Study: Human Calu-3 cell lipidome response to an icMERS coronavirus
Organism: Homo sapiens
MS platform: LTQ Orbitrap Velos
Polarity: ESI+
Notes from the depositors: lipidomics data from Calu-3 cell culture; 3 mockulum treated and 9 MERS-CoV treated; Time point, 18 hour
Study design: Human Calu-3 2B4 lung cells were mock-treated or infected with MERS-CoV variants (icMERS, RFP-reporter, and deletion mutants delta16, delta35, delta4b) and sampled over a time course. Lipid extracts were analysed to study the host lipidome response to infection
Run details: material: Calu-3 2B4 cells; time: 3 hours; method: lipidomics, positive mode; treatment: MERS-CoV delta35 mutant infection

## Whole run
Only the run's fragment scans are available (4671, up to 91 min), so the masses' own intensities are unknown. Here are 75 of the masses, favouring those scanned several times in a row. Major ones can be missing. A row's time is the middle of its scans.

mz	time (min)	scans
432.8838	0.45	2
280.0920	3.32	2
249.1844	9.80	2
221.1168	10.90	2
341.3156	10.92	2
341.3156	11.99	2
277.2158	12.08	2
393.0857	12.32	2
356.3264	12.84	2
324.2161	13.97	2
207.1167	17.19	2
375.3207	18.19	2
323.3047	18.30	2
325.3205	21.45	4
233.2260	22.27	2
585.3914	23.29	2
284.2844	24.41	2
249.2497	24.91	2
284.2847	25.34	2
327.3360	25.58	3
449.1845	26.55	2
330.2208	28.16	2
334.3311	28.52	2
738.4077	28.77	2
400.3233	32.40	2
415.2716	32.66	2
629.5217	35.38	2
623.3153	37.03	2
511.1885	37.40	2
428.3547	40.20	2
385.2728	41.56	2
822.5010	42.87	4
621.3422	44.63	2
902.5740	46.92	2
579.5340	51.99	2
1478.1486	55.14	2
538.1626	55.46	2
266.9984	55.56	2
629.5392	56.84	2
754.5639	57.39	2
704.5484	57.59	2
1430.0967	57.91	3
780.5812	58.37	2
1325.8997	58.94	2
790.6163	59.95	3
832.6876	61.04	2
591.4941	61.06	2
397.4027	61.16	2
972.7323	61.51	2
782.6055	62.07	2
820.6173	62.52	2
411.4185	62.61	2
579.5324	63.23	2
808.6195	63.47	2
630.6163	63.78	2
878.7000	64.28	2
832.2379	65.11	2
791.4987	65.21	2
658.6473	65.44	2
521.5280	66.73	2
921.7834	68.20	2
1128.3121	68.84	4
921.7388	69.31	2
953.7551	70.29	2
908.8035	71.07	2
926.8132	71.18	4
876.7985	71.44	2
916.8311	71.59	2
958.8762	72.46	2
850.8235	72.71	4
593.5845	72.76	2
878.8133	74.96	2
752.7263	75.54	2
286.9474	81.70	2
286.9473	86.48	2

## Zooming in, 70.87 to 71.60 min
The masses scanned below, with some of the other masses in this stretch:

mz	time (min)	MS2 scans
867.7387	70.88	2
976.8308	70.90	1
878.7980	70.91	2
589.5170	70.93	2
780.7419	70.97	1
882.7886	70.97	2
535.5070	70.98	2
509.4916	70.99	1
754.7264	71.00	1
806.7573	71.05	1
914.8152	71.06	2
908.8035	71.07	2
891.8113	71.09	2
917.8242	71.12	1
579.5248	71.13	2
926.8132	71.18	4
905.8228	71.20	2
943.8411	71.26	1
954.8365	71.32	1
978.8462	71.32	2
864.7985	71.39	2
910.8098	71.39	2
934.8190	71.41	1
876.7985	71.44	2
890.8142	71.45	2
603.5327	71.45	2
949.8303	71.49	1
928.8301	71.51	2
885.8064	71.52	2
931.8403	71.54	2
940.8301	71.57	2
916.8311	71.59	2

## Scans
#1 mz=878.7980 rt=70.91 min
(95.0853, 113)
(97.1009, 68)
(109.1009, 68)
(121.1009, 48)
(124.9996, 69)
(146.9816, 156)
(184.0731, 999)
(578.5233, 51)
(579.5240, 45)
Small ions: 109.1009 C8H13+, 97.1009 C7H13+, 95.0853 C7H11+. No formula scored well. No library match.

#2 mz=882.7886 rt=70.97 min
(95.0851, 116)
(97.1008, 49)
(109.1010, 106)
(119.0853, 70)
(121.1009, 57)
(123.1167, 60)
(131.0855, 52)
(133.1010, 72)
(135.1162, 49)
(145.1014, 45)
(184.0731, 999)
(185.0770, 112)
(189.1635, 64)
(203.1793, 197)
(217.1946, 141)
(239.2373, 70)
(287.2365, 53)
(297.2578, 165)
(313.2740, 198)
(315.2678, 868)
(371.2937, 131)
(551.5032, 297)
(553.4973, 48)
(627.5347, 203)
Small ions: 133.1010 C10H13+, 131.0855 C10H11+, 123.1167 C9H15+, 121.1009 C9H13+, 119.0853 C9H11+, 109.1010 C8H13+, 95.0851 C7H11+. No formula scored well. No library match.

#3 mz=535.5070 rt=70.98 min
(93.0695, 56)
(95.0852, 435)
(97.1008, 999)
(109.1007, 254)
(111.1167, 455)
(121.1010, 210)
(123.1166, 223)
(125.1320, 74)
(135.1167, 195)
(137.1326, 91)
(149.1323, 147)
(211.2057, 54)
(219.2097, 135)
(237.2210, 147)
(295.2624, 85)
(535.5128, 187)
Ion formula probably C35H67O3+. (p = 0.58).
Assigned peaks:
  93.0695 = C7H9+
  95.0852 = C7H11+
  97.1008 = C7H13+
  109.1007 = C8H13+
  111.1167 = C8H15+
  121.1010 = C9H13+
  123.1166 = C9H15+
  125.1320 = C9H17+
  135.1167 = C10H15+
  137.1326 = C10H17+
  149.1323 = C11H17+
  211.2057 = C14H27O+
  219.2097 = C16H27+
  237.2210 = C16H29O+
  295.2624 = C19H35O2+
  535.5128 = C35H67O3+ precursor

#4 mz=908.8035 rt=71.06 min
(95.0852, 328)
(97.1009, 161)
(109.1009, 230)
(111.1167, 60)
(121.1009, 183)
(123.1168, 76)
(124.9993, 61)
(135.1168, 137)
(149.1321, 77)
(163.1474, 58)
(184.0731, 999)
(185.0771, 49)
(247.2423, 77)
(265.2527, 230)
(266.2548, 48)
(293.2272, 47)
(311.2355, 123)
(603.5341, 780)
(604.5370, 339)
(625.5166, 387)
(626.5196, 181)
Small ions: 163.1474 C12H19+, 149.1321 C11H17+, 135.1168 C10H15+, 123.1168 C9H15+, 121.1009 C9H13+, 111.1167 C8H15+, 109.1009 C8H13+, 97.1009 C7H13+, 95.0852 C7H11+. No formula scored well. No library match.

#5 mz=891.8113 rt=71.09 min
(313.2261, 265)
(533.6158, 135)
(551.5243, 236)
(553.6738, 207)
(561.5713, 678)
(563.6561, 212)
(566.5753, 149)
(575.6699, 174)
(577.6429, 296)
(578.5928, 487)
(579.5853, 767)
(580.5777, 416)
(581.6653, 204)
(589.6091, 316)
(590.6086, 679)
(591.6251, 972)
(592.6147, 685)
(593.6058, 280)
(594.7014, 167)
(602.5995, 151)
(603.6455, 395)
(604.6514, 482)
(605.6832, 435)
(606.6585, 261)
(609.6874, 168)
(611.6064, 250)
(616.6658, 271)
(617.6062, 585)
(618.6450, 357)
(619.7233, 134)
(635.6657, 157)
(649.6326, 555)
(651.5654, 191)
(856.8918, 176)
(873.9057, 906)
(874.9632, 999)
Ion formula probably C55H107N2O6+. This ion alone may not settle the call.

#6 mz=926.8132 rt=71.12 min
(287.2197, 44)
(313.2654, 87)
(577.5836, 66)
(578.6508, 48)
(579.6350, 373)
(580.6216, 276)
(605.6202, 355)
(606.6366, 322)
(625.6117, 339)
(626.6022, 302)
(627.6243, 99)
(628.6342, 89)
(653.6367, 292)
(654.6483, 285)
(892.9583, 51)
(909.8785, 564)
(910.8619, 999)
Ion formula probably C59H108NO6+.

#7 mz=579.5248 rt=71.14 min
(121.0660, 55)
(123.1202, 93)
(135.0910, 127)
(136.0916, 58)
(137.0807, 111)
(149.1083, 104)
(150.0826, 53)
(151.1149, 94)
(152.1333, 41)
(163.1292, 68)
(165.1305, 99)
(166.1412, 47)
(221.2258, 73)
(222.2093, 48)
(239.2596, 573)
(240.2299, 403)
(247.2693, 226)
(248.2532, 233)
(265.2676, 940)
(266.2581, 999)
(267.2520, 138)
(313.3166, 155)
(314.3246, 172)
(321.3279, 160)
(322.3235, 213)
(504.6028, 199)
Small ions: 137.0807 C5H13O4+, 135.0910 C8H11N2+. No formula scored well. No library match.

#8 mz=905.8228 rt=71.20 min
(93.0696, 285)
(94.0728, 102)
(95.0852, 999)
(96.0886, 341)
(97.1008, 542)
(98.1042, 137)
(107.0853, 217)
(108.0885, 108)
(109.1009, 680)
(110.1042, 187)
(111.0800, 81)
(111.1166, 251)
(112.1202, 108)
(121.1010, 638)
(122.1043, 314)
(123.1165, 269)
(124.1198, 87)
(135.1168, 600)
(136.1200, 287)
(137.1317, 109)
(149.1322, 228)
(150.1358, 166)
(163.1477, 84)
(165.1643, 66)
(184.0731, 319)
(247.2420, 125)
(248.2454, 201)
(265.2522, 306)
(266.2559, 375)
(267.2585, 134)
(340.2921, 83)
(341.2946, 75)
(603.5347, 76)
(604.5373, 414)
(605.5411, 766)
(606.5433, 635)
Small ions: 163.1477 C12H19+, 149.1322 C11H17+, 137.1317 C10H17+, 135.1168 C10H15+, 123.1165 C9H15+, 121.1010 C9H13+, 111.1166 C8H15+, 111.0800 C7H11O+, 109.1009 C8H13+, 107.0853 C8H11+, 97.1008 C7H13+, 95.0852 C7H11+, 93.0696 C7H9+. No formula scored well. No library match.

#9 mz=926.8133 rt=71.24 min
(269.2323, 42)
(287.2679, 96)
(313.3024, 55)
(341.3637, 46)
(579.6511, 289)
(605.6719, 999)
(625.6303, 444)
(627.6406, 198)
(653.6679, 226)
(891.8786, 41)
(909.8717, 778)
Composition C59H108NO6+; not identified further. A better scan would help confirm this.

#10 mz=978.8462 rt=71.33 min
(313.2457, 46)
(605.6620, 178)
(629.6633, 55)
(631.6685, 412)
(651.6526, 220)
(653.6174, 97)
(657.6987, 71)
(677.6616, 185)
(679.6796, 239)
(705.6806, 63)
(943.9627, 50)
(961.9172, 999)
Ion formula probably C63H112NO6+.

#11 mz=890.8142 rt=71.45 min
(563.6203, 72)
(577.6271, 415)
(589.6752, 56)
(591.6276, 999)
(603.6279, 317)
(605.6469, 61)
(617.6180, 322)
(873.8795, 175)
Composition C56H108NO6+; not identified further. A better scan would help confirm this.

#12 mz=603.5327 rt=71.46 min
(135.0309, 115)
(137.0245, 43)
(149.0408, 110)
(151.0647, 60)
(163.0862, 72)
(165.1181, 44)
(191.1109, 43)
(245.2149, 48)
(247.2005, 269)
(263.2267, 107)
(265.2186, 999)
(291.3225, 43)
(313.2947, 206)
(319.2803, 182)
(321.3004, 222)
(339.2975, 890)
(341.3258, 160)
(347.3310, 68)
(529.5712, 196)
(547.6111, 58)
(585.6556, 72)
Composition C39H71O4+; not identified further. A better scan would help confirm this. Much of the strong signal is not assigned to this ion.

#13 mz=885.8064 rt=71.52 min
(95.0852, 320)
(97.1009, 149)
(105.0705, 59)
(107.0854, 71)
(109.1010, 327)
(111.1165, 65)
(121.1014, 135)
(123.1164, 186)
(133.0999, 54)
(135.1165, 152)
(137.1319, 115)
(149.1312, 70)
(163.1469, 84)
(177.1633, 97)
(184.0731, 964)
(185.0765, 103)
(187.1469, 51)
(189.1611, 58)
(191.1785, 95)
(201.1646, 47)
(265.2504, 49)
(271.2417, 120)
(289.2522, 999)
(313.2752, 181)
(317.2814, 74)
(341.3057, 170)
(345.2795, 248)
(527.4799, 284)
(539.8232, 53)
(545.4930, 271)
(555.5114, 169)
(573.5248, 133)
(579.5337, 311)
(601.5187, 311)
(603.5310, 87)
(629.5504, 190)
Small ions: 137.1319 C10H17+, 135.1165 C10H15+, 123.1164 C9H15+, 121.1014 C9H13+, 111.1165 C8H15+, 109.1010 C8H13+, 107.0854 C8H11+, 97.1009 C7H13+, 95.0852 C7H11+. No formula scored well. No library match.

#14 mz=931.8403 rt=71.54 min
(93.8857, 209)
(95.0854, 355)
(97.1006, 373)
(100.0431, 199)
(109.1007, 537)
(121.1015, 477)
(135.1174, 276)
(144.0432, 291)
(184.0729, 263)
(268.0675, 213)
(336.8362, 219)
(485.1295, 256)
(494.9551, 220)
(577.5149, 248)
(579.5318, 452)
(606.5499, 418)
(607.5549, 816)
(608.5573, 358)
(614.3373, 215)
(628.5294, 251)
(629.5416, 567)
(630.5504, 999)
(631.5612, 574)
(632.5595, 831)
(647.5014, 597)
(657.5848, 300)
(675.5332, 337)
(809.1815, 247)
Ion formula probably C58H111N2O6+. This ion alone may not settle the call.

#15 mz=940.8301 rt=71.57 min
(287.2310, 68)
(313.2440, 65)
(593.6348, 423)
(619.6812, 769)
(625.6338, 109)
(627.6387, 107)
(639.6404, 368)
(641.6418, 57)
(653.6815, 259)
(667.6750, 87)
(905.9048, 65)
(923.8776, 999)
Ion formula probably C60H110NO6+.

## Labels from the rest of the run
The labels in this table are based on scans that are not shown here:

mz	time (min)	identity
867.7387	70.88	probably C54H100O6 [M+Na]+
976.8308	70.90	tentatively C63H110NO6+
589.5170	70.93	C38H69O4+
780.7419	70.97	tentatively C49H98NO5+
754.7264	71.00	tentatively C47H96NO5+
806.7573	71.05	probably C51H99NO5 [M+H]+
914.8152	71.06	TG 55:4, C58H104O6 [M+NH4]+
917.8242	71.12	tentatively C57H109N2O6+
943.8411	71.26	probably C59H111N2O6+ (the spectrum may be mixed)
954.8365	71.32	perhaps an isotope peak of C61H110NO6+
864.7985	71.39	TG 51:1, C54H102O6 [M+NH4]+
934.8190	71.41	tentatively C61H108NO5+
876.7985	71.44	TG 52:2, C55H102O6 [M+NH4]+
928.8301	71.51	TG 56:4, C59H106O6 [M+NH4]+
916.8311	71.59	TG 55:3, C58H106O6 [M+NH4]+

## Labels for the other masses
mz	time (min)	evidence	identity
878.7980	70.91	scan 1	unknown
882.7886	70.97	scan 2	unknown
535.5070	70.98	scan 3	tentatively C35H67O3+
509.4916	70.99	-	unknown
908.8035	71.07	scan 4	unknown
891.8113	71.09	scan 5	tentatively C55H107N2O6+
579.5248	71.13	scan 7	unknown
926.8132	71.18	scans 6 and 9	tentatively C59H108NO6+
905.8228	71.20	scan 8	unknown
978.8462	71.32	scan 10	tentatively C63H112NO6+
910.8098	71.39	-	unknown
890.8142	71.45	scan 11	probably C56H108NO6+
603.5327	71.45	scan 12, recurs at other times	probably C39H71O4+ (the spectrum may be mixed) (perhaps background, or a peak's tail)
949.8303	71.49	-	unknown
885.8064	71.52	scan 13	unknown
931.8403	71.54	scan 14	tentatively C58H111N2O6+
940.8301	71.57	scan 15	tentatively C60H110NO6+